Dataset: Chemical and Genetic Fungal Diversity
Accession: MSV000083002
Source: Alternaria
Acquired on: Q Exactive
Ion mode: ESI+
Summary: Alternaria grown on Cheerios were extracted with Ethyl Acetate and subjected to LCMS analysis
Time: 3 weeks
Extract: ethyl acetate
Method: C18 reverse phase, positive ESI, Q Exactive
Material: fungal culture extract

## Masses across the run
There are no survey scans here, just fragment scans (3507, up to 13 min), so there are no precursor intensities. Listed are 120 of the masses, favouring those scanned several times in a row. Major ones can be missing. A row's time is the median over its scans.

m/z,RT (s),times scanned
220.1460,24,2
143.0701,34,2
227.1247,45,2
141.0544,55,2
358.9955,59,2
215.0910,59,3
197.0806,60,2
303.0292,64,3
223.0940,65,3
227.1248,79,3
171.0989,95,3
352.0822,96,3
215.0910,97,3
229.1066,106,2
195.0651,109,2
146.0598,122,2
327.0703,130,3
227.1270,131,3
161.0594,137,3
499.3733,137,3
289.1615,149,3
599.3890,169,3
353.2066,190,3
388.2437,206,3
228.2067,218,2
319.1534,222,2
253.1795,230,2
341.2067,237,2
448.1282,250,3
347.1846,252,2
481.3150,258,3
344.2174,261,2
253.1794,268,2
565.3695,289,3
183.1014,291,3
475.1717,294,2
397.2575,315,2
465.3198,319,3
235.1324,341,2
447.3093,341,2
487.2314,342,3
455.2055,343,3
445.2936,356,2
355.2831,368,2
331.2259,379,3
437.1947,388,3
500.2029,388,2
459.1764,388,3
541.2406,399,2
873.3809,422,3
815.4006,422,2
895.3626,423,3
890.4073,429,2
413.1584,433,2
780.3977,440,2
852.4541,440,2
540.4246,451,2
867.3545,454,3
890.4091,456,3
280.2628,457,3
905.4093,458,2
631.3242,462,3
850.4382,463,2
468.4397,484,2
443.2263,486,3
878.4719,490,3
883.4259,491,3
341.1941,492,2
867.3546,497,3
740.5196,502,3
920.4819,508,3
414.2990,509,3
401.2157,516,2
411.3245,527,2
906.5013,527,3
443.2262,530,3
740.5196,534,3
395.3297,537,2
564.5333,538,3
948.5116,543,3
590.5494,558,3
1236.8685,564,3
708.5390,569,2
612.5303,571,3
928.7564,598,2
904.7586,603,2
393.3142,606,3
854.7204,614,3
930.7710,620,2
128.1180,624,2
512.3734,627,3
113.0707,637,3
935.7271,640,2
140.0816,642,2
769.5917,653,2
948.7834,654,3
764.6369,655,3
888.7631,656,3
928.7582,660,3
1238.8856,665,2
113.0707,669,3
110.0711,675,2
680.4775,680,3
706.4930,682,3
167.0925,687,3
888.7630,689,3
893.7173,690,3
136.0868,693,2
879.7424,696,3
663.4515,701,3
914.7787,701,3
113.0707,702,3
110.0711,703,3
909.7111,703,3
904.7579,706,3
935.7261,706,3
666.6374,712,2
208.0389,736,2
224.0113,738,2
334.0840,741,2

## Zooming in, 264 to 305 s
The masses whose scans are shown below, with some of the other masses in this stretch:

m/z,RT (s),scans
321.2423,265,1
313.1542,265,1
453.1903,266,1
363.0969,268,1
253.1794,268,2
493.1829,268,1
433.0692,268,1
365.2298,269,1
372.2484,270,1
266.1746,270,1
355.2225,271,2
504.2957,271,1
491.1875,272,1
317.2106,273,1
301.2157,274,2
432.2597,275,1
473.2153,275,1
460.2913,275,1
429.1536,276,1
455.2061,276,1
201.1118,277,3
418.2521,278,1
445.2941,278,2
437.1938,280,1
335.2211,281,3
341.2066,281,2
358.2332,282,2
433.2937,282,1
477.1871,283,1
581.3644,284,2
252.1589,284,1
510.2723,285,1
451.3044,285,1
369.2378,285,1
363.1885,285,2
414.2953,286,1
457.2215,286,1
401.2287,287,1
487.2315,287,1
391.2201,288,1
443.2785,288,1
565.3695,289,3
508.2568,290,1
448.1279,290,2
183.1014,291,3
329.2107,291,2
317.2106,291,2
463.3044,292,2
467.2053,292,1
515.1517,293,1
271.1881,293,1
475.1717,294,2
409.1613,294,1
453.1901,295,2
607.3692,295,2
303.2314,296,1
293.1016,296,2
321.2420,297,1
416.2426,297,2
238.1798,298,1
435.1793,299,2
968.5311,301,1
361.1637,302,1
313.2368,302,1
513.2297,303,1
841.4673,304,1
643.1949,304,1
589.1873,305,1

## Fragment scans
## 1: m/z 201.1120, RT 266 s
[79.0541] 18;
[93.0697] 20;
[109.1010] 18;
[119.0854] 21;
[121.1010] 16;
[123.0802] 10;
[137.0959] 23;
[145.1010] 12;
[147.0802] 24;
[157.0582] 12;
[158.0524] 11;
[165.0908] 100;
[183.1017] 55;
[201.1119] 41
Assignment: The ion is C10H17O4+. Estimated probability 1.00.
Annotated peaks:
- 79.0541 C6H7+
- 93.0697 C7H9+
- 109.1010 C8H13+ (C2H4O4 lost)
- 119.0854 C9H11+
- 121.1010 C9H13+ (CH4O4 lost)
- 123.0802 C8H11O+ (C2H6O3 lost)
- 137.0959 C9H13O+ (CH2O2 + H2O lost)
- 147.0802 C10H11O+ (3 H2O lost)
- 165.0908 C10H13O2+ (2 H2O lost)
- 183.1017 C10H15O3+ (H2O lost)
- 201.1119 C10H17O4+ (precursor)

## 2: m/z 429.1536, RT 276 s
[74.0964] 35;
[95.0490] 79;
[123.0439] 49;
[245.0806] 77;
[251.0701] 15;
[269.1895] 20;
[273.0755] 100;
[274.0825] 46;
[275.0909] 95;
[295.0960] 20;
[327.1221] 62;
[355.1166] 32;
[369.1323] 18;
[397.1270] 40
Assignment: The ion is C23H25O8+. Estimated probability 0.99.
Annotated peaks:
- 95.0490 C6H7O+
- 123.0439 C7H7O2+
- 245.0806 C14H13O4+
- 251.0701 C16H11O3+
- 273.0755 C15H13O5+
- 274.0825 C15H14O5+•
- 275.0909 C15H15O5+
- 295.0960 C18H15O4+
- 327.1221 C19H19O5+
- 355.1166 C20H19O6+ (C3H6O2 lost)
- 369.1323 C21H21O6+ (C2H4O2 lost)
- 397.1270 C22H21O7+ (CH4O lost)

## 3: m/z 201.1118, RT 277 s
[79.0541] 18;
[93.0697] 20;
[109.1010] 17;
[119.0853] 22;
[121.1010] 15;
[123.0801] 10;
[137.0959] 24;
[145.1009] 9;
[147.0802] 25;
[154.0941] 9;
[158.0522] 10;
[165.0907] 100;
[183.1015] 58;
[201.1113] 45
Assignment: The ion is C10H17O4+. Estimated probability 1.00.
Annotated peaks:
- 79.0541 C6H7+
- 93.0697 C7H9+
- 109.1010 C8H13+ (C2H4O4 lost)
- 119.0853 C9H11+
- 121.1010 C9H13+ (CH4O4 lost)
- 123.0801 C8H11O+ (C2H6O3 lost)
- 137.0959 C9H13O+ (CH2O2 + H2O lost)
- 147.0802 C10H11O+ (3 H2O lost)
- 165.0907 C10H13O2+ (2 H2O lost)
- 183.1015 C10H15O3+ (H2O lost)
- 201.1113 C10H17O4+ (precursor)

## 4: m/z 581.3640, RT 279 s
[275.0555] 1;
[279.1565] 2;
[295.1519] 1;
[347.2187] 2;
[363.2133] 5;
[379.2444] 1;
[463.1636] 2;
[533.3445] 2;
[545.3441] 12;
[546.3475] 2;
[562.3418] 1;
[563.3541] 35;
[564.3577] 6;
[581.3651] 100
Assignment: Ion C30H54NaO9+, likely [M+Na]+ of C30H54O9; structure open. Estimated probability 0.88.
Annotated peaks:
- 279.1565 C14H24NaO4+
- 295.1519 C14H24NaO5+
- 347.2187 C19H32NaO4+
- 363.2133 C19H32NaO5+
- 379.2444 C20H36NaO5+
- 533.3445 C29H50NaO7+ (CH4O2 lost)
- 563.3541 C30H52NaO8+ (H2O lost)
- 581.3651 C30H54NaO9+ (precursor)

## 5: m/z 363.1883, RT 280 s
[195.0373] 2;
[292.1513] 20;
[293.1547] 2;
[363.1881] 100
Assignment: Ion C17H28N2NaO5+, likely [M+Na]+ of C17H28N2O5; structure open. Estimated probability 0.93.
Annotated peaks:
- 195.0373 C6H8N2NaO4+
- 292.1513 C14H23NNaO4+ (C3H5NO lost)
- 363.1881 C17H28N2NaO5+ (precursor)
Possible structures for C17H28N2O5 [M+Na]+ (probability):
- CCCCCCC=CC=C(CCCC(=O)NC(C)C(=O)O)[N+](=O)[O-] (in silico), p=14%
- CC(NC(=O)C(N)CC(=O)OC1C2(C)CCC(C2)C1(C)C)C(=O)O, p=3%
- something else, p=83%

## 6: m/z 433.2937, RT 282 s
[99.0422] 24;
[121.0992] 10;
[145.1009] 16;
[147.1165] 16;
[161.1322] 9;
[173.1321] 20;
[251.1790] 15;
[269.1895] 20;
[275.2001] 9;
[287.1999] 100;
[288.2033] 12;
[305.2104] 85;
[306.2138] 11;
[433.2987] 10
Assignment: The ion is C26H41O5+. Estimated probability 0.99.
Annotated peaks:
- 145.1009 C11H13+
- 147.1165 C11H15+
- 161.1322 C12H17+
- 173.1321 C13H17+
- 269.1895 C19H25O+
- 275.2001 C18H27O2+
- 287.1999 C19H27O2+
- 305.2104 C19H29O3+
- 433.2987 C26H41O5+ (precursor)

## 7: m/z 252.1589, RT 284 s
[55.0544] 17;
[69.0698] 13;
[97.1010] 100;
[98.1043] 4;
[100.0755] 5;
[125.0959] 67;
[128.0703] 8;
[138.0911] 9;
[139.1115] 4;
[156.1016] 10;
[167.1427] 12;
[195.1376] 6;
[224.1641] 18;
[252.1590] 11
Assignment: The ion is C14H22NO3+. Estimated probability 0.99.
Annotated peaks:
- 55.0544 C4H7+
- 69.0698 C5H9+
- 97.1010 C7H13+
- 100.0755 C5H10NO+
- 125.0959 C8H13O+
- 128.0703 C6H10NO2+
- 138.0911 C8H12NO+
- 139.1115 C9H15O+
- 156.1016 C8H14NO2+ (C6H8O lost)
- 167.1427 C11H19O+ (C3H3NO2 lost)
- 195.1376 C12H19O2+ (C2H3NO lost)
- 224.1641 C13H22NO2+ (CO lost)
- 252.1590 C14H22NO3+ (precursor)

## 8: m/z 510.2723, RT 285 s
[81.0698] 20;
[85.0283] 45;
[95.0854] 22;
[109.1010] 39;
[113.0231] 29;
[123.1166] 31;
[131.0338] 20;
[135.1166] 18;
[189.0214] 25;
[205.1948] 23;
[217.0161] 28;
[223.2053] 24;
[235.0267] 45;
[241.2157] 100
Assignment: By mass alone: 135.1166 C10H15+, 131.0338 C5H7O4+, 123.1166 C9H15+, 113.0231 C5H5O3+, 109.1010 C8H13+, 95.0854 C7H11+, 85.0283 C4H5O2+, 81.0698 C6H9+. Candidate ion formulas, none certain: C23H44NO9S+ 0.26. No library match.

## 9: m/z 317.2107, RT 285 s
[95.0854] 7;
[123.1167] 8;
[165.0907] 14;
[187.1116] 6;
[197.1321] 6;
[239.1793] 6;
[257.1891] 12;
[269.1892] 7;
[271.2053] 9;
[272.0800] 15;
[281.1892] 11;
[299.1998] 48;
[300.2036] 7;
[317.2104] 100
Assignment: The ion is C20H29O3+. Estimated probability 0.99.
Annotated peaks:
- 95.0854 C7H11+
- 123.1167 C9H15+
- 165.0907 C10H13O2+
- 187.1116 C13H15O+
- 197.1321 C15H17+
- 239.1793 C18H23+ (C2H6O3 lost)
- 257.1891 C18H25O+ (C2H4O2 lost)
- 269.1892 C19H25O+ (CH4O2 lost)
- 271.2053 C19H27O+ (CH2O2 lost)
- 281.1892 C20H25O+ (2 H2O lost)
- 299.1998 C20H27O2+ (H2O lost)
- 317.2104 C20H29O3+ (precursor)

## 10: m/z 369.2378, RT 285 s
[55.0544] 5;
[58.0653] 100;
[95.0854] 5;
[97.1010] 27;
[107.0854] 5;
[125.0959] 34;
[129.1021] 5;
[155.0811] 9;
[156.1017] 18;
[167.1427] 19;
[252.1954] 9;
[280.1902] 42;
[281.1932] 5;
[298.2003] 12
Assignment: Ion C19H33N2O5+, likely [M+H]+ of C19H32N2O5; structure open. Estimated probability 0.79.
Annotated peaks:
- 55.0544 C4H7+
- 58.0653 C3H8N+
- 95.0854 C7H11+
- 97.1010 C7H13+
- 107.0854 C8H11+
- 125.0959 C8H13O+
- 129.1021 C6H13N2O+
- 155.0811 C7H11N2O2+
- 156.1017 C8H14NO2+
- 167.1427 C11H19O+
- 252.1954 C15H26NO2+
- 280.1902 C16H26NO3+ (C3H7NO2 lost)
- 298.2003 C16H28NO4+ (C3H5NO lost)

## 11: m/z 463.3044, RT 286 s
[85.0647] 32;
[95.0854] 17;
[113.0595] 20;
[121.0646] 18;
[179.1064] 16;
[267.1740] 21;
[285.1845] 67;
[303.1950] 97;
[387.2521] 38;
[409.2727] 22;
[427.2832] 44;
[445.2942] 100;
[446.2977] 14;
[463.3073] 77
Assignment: The ion is C27H43O6+. Estimated probability 1.00.
Annotated peaks:
- 85.0647 C5H9O+
- 95.0854 C7H11+
- 113.0595 C6H9O2+
- 121.0646 C8H9O+
- 179.1064 C11H15O2+
- 285.1845 C19H25O2+
- 303.1950 C19H27O3+
- 387.2521 C24H35O4+ (C3H8O2 lost)
- 409.2727 C27H37O3+ (3 H2O lost)
- 427.2832 C27H39O4+ (2 H2O lost)
- 445.2942 C27H41O5+ (H2O lost)
- 463.3073 C27H43O6+ (precursor)

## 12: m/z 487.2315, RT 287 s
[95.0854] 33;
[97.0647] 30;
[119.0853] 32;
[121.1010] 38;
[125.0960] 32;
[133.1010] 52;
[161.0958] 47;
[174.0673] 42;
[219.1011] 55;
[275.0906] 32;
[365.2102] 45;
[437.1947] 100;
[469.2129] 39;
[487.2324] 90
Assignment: The ion is C27H35O8+. Estimated probability 0.93.
Annotated peaks:
- 95.0854 C7H11+
- 97.0647 C6H9O+
- 119.0853 C9H11+
- 121.1010 C9H13+
- 125.0960 C8H13O+
- 133.1010 C10H13+
- 161.0958 C11H13O+
- 174.0673 C11H10O2+•
- 219.1011 C13H15O3+
- 275.0906 C15H15O5+
- 365.2102 C24H29O3+
- 437.1947 C26H29O6+
- 487.2324 C27H35O8+ (precursor)

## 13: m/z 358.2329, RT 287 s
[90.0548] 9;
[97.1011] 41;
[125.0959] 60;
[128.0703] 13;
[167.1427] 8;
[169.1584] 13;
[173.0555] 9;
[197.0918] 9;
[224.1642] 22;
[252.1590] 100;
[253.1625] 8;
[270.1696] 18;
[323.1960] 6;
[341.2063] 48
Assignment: Appears at about the same time as scan 5, and together they fit one molecule, C17H28N2O5, as [M+Na]+ there and [M+NH4]+ here. The ion is then C17H32N3O5+.
Annotated peaks:
- 90.0548 C3H8NO2+
- 97.1011 C7H13+
- 125.0959 C8H13O+
- 128.0703 C6H10NO2+
- 167.1427 C11H19O+
- 169.1584 C11H21O+
- 173.0555 C6H9N2O4+
- 197.0918 C9H13N2O3+
- 224.1642 C13H22NO2+
- 252.1590 C14H22NO3+
- 270.1696 C14H24NO4+ (C3H8N2O lost)
- 323.1960 C17H27N2O4+ (H2O + NH3 lost)
- 341.2063 C17H29N2O5+ (NH3 lost)

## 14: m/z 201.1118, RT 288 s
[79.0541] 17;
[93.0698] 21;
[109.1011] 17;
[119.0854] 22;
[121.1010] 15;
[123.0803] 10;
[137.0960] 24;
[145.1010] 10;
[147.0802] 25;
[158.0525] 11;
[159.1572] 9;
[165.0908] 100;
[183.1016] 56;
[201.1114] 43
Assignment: The ion is C10H17O4+. Estimated probability 1.00.
Annotated peaks:
- 79.0541 C6H7+
- 93.0698 C7H9+
- 109.1011 C8H13+ (C2H4O4 lost)
- 119.0854 C9H11+
- 121.1010 C9H13+ (CH4O4 lost)
- 123.0803 C8H11O+ (C2H6O3 lost)
- 137.0960 C9H13O+ (CH2O2 + H2O lost)
- 147.0802 C10H11O+ (3 H2O lost)
- 165.0908 C10H13O2+ (2 H2O lost)
- 183.1016 C10H15O3+ (H2O lost)
- 201.1114 C10H17O4+ (precursor)

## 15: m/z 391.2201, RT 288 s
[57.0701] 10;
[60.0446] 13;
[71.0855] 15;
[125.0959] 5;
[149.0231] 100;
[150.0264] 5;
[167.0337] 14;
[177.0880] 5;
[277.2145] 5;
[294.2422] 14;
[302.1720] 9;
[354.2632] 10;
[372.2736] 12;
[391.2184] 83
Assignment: Elutes with scan 10, and the two masses fit one molecule, C19H32N2O5, as [M+H]+ there and [M+Na]+ here. The ion is then C19H32N2NaO5+.
Annotated peaks:
- 57.0701 C4H9+
- 60.0446 C2H6NO+
- 71.0855 C5H11+
- 125.0959 C8H13O+
- 149.0231 C8H5O3+
- 167.0337 C8H7O4+
- 177.0880 C9H14NaO2+
- 294.2422 C18H32NO2+ (CNNaO3 lost)
- 302.1720 C16H25NNaO3+ (C3H7NO2 lost)
- 391.2184 C19H32N2NaO5+ (precursor)

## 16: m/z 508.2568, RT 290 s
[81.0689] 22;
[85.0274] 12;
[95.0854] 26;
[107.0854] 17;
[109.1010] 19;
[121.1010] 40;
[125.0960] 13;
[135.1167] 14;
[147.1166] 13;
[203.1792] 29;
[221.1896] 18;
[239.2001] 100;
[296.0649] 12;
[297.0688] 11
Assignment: By mass alone: 147.1166 C11H15+, 135.1167 C10H15+, 125.0960 C8H13O+, 121.1010 C9H13+, 109.1010 C8H13+, 107.0854 C8H11+, 95.0854 C7H11+. No confident formula. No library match.

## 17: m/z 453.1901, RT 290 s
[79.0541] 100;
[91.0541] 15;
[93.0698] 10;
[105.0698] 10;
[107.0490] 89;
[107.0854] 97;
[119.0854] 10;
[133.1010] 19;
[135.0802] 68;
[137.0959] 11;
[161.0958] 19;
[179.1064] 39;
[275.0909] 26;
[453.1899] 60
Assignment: Tentative composition C26H29O7+. Estimated probability 0.80.
Annotated peaks:
- 79.0541 C6H7+
- 91.0541 C7H7+
- 93.0698 C7H9+
- 105.0698 C8H9+
- 107.0490 C7H7O+
- 107.0854 C8H11+
- 119.0854 C9H11+
- 133.1010 C10H13+
- 135.0802 C9H11O+
- 137.0959 C9H13O+
- 161.0958 C11H13O+
- 179.1064 C11H15O2+
- 275.0909 C15H15O5+
- 453.1899 C26H29O7+ (precursor)

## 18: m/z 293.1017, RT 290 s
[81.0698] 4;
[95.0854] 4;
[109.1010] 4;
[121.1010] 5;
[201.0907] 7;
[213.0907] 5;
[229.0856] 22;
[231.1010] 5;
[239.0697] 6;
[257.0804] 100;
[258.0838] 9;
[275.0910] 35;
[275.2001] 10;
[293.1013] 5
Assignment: Formula C15H16O6, ion [M+H]+. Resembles Altenuene (COc1cc(O)c2c(c1)C1=CC(O)C(O)CC1(C)OC2=O) but not peak for peak; possibly an isomer.
Annotated peaks:
- 201.0907 C13H13O2+ (C2H4O4 lost)
- 213.0907 C14H13O2+ (CH4O4 lost)
- 229.0856 C14H13O3+ (CH2O2 + H2O lost)
- 231.1010 C14H15O3+ (CH2O3 lost)
- 239.0697 C15H11O3+ (3 H2O lost)
- 257.0804 C15H13O4+ (2 H2O lost)
- 275.0910 C15H15O5+ (H2O lost)
- 293.1013 C15H17O6+ (precursor)

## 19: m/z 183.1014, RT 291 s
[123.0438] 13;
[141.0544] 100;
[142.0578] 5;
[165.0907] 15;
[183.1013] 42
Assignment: The ion is C10H15O3+. Estimated probability 1.00.
Annotated peaks:
- 123.0438 C7H7O2+ (C3H8O lost)
- 141.0544 C7H9O3+ (C3H6 lost)
- 165.0907 C10H13O2+ (H2O lost)
- 183.1013 C10H15O3+ (precursor)

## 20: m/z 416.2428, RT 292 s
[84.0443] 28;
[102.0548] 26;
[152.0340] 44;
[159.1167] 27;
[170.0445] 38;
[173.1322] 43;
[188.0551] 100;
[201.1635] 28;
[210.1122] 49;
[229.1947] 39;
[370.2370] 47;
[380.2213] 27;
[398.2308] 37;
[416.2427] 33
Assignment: Ion C24H34NO5+, likely [M+H]+ of C24H33NO5; structure open. Estimated probability 0.97.
Annotated peaks:
- 84.0443 C4H6NO+
- 102.0548 C4H8NO2+
- 152.0340 C7H6NO3+
- 159.1167 C12H15+
- 170.0445 C7H8NO4+
- 173.1322 C13H17+
- 188.0551 C7H10NO5+
- 201.1635 C15H21+
- 210.1122 C11H16NO3+
- 229.1947 C17H25+
- 370.2370 C23H32NO3+ (CH2O2 lost)
- 380.2213 C24H30NO3+ (2 H2O lost)
- 398.2308 C24H32NO4+ (H2O lost)
- 416.2427 C24H34NO5+ (precursor)

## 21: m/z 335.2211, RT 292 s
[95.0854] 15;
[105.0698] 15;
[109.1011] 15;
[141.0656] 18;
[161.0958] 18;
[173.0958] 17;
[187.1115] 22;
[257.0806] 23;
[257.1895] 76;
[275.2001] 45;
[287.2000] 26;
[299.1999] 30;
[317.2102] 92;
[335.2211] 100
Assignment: The ion is C20H31O4+. Estimated probability 0.99.
Annotated peaks:
- 95.0854 C7H11+
- 105.0698 C8H9+
- 109.1011 C8H13+
- 161.0958 C11H13O+
- 173.0958 C12H13O+
- 187.1115 C13H15O+
- 257.1895 C18H25O+ (C2H6O3 lost)
- 275.2001 C18H27O2+ (C2H4O2 lost)
- 287.2000 C19H27O2+ (CH4O2 lost)
- 299.1999 C20H27O2+ (2 H2O lost)
- 317.2102 C20H29O3+ (H2O lost)
- 335.2211 C20H31O4+ (precursor)

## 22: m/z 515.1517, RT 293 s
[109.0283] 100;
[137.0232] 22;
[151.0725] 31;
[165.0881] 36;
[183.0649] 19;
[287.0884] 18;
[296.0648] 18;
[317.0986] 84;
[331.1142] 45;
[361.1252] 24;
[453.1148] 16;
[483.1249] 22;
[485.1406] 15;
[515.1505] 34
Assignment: Ion C24H28NaO11+, likely [M+Na]+ of C24H28O11; structure open. Estimated probability 0.78.
Annotated peaks:
- 109.0283 C6H5O2+
- 137.0232 C7H5O3+
- 151.0725 C7H12NaO2+
- 165.0881 C8H14NaO2+
- 183.0649 C9H11O4+
- 287.0884 C14H16NaO5+
- 296.0648 C15H13NaO5+•
- 317.0986 C15H18NaO6+
- 331.1142 C16H20NaO6+
- 361.1252 C17H22NaO7+
- 453.1148 C22H22NaO9+ (C2H6O2 lost)
- 483.1249 C23H24NaO10+ (CH4O lost)
- 485.1406 C23H26NaO10+ (CH2O lost)
- 515.1505 C24H28NaO11+ (precursor)

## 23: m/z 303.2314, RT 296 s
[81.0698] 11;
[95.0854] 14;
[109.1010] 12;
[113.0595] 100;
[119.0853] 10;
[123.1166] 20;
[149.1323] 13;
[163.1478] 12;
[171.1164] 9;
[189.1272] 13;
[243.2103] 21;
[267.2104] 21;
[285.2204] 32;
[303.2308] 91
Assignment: The ion is C20H31O2+. Estimated probability 1.00.
Annotated peaks:
- 81.0698 C6H9+
- 95.0854 C7H11+
- 109.1010 C8H13+
- 113.0595 C6H9O2+
- 119.0853 C9H11+
- 123.1166 C9H15+
- 149.1323 C11H17+
- 163.1478 C12H19+
- 171.1164 C13H15+
- 189.1272 C13H17O+
- 243.2103 C18H27+ (C2H4O2 lost)
- 267.2104 C20H27+ (2 H2O lost)
- 285.2204 C20H29O+ (H2O lost)
- 303.2308 C20H31O2+ (precursor)

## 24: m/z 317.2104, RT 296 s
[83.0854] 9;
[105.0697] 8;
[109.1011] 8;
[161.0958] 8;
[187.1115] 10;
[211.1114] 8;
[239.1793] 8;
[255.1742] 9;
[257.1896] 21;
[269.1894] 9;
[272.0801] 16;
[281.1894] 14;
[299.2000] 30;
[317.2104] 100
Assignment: The ion is C20H29O3+. Estimated probability 0.99.
Annotated peaks:
- 83.0854 C6H11+
- 105.0697 C8H9+
- 109.1011 C8H13+
- 161.0958 C11H13O+
- 187.1115 C13H15O+
- 239.1793 C18H23+ (C2H6O3 lost)
- 255.1742 C18H23O+ (C2H6O2 lost)
- 257.1896 C18H25O+ (C2H4O2 lost)
- 269.1894 C19H25O+ (CH4O2 lost)
- 281.1894 C20H25O+ (2 H2O lost)
- 299.2000 C20H27O2+ (H2O lost)
- 317.2104 C20H29O3+ (precursor)

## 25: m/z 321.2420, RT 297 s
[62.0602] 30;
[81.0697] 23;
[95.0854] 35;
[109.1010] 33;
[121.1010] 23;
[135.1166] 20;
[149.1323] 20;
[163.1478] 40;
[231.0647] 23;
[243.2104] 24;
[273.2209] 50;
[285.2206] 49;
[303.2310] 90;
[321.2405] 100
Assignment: Ion C20H33O3+, likely [M+H]+ of C20H32O3; structure open. Estimated probability 0.84.
Annotated peaks:
- 81.0697 C6H9+
- 95.0854 C7H11+
- 109.1010 C8H13+
- 121.1010 C9H13+
- 135.1166 C10H15+
- 149.1323 C11H17+
- 163.1478 C12H19+
- 243.2104 C18H27+ (C2H6O3 lost)
- 273.2209 C19H29O+ (CH4O2 lost)
- 285.2206 C20H29O+ (2 H2O lost)
- 303.2310 C20H31O2+ (H2O lost)
- 321.2405 C20H33O3+ (precursor)

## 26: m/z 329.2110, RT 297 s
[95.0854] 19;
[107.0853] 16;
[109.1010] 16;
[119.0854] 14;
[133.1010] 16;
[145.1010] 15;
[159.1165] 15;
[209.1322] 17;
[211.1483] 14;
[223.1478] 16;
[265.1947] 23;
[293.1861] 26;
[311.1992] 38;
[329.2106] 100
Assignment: The ion is C21H29O3+. Estimated probability 1.00.
Annotated peaks:
- 95.0854 C7H11+
- 107.0853 C8H11+
- 109.1010 C8H13+
- 119.0854 C9H11+
- 133.1010 C10H13+
- 145.1010 C11H13+
- 159.1165 C12H15+
- 209.1322 C16H17+
- 211.1483 C16H19+
- 223.1478 C17H19+
- 265.1947 C20H25+ (CH2O2 + H2O lost)
- 311.1992 C21H27O2+ (H2O lost)
- 329.2106 C21H29O3+ (precursor)

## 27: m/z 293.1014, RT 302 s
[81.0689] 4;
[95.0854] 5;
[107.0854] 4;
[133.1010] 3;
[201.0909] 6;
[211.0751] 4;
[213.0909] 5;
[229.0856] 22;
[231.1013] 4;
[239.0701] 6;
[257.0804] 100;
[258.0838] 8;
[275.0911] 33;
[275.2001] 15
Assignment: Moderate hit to Altenuene, COc1cc(O)c2c(c1)C1=CC(O)C(O)CC1(C)OC2=O; C15H16O6 as [M+H]+. The formula is firmer than the structure.
Annotated peaks:
- 201.0909 C13H13O2+ (C2H4O4 lost)
- 211.0751 C14H11O2+
- 213.0909 C14H13O2+ (CH4O4 lost)
- 229.0856 C14H13O3+ (CH2O2 + H2O lost)
- 231.1013 C14H15O3+ (CH2O3 lost)
- 239.0701 C15H11O3+ (3 H2O lost)
- 257.0804 C15H13O4+ (2 H2O lost)
- 275.0911 C15H15O5+ (H2O lost)

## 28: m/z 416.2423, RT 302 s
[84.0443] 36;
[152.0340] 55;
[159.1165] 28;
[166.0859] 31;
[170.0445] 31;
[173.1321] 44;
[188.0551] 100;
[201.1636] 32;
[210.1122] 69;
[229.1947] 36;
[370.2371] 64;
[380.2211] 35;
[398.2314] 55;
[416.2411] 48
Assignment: Ion C24H34NO5+, likely [M+H]+ of C24H33NO5; structure open. Estimated probability 0.99.
Annotated peaks:
- 84.0443 C4H6NO+
- 152.0340 C7H6NO3+
- 159.1165 C12H15+
- 166.0859 C9H12NO2+
- 170.0445 C7H8NO4+
- 173.1321 C13H17+
- 188.0551 C7H10NO5+
- 201.1636 C15H21+
- 210.1122 C11H16NO3+
- 229.1947 C17H25+
- 370.2371 C23H32NO3+ (CH2O2 lost)
- 380.2211 C24H30NO3+ (2 H2O lost)
- 398.2314 C24H32NO4+ (H2O lost)
- 416.2411 C24H34NO5+ (precursor)

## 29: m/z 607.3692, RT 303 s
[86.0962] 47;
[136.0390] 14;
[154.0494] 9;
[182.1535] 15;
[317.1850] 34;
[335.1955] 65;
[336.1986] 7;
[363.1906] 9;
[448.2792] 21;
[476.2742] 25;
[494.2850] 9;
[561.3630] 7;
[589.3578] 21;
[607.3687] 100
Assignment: Ion C31H51N4O8+, likely [M+H]+ of C31H50N4O8; structure open. Estimated probability 0.87.
Annotated peaks:
- 86.0962 C5H12N+
- 136.0390 C7H6NO2+
- 154.0494 C7H8NO3+
- 182.1535 C11H20NO+
- 317.1850 C18H25N2O3+
- 335.1955 C18H27N2O4+
- 363.1906 C19H27N2O5+
- 448.2792 C24H38N3O5+
- 476.2742 C25H38N3O6+
- 494.2850 C25H40N3O7+
- 561.3630 C30H49N4O6+ (CH2O2 lost)
- 589.3578 C31H49N4O7+ (H2O lost)
- 607.3687 C31H51N4O8+ (precursor)

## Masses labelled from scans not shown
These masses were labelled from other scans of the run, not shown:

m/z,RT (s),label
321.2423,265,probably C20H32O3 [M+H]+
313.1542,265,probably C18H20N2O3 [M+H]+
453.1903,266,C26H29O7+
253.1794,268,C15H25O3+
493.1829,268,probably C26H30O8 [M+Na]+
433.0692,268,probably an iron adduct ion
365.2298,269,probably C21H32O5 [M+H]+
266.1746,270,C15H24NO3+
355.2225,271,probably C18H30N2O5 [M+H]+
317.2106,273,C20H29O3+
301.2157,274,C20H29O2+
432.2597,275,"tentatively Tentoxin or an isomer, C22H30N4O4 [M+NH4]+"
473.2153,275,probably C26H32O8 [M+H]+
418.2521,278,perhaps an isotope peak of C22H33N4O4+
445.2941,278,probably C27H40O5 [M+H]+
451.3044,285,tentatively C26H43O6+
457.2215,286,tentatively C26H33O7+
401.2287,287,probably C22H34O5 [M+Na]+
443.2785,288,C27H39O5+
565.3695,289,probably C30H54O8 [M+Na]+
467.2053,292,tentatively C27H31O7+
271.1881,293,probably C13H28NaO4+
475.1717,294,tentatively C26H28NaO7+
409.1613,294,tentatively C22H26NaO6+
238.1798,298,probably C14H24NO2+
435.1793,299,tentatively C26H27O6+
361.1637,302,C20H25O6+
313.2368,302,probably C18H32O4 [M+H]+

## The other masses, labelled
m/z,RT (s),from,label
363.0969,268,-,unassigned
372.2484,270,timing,probably [M+NH4]+ of the molecule that gives 355.2225 (C18H30N2O5)
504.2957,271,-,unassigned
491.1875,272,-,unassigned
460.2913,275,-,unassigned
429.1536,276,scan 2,C23H25O8+
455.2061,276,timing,probably [M+H-H2O]+ of the molecule that gives 473.2153 (C26H32O8)
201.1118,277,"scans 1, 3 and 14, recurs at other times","C10H17O4+ (perhaps background, or a peak's tail)"
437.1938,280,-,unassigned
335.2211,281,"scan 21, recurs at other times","C20H31O4+ (perhaps background, or a peak's tail)"
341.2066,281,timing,probably [M+H]+ of the molecule that gives 358.2332 (C17H28N2O5)
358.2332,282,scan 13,probably C17H28N2O5 [M+NH4]+
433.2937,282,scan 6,C26H41O5+
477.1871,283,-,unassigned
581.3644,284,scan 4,probably C30H54O9 [M+Na]+
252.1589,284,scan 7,C14H22NO3+
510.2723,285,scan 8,unassigned
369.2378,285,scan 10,probably C19H32N2O5 [M+H]+
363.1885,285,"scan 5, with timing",probably [M+Na]+ of the molecule that gives 358.2332 (C17H28N2O5)
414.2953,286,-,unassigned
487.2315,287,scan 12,C27H35O8+
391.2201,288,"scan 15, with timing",probably [M+Na]+ of the molecule that gives 369.2378 (C19H32N2O5)
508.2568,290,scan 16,unassigned
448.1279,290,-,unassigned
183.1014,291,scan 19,C10H15O3+
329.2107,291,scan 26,C21H29O3+
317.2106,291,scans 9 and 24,C20H29O3+
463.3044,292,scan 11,C27H43O6+
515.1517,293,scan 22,probably C24H28O11 [M+Na]+
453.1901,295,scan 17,tentatively C26H29O7+
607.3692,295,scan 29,probably C31H50N4O8 [M+H]+
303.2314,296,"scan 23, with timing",probably [M+H-H2O]+ of the molecule that gives 321.2420 (C20H32O3)
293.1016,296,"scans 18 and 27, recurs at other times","tentatively Altenuene or an isomer, C15H16O6 [M+H]+ (perhaps background, or a peak's tail)"
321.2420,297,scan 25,probably C20H32O3 [M+H]+
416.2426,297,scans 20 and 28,probably C24H33NO5 [M+H]+
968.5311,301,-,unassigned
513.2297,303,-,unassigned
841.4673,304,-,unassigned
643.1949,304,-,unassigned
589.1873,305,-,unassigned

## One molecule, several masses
- At 271 s, 2 masses probably come from one molecule, C18H30N2O5: 355.2225 [M+H]+ and 372.2484 [M+NH4]+.
- At 275 s, 2 masses probably come from one molecule, C26H32O8: 473.2153 [M+H]+ and 455.2061 [M+H-H2O]+.
- At 282 s, 3 masses probably come from one molecule, C17H28N2O5: 358.2332 [M+NH4]+, 341.2066 [M+H]+ and 363.1885 [M+Na]+.
- At 285 s, 2 masses probably come from one molecule, C19H32N2O5: 369.2378 [M+H]+ and 391.2201 [M+Na]+.
- At 297 s, 2 masses probably come from one molecule, C20H32O3: 321.2420 [M+H]+ and 303.2314 [M+H-H2O]+.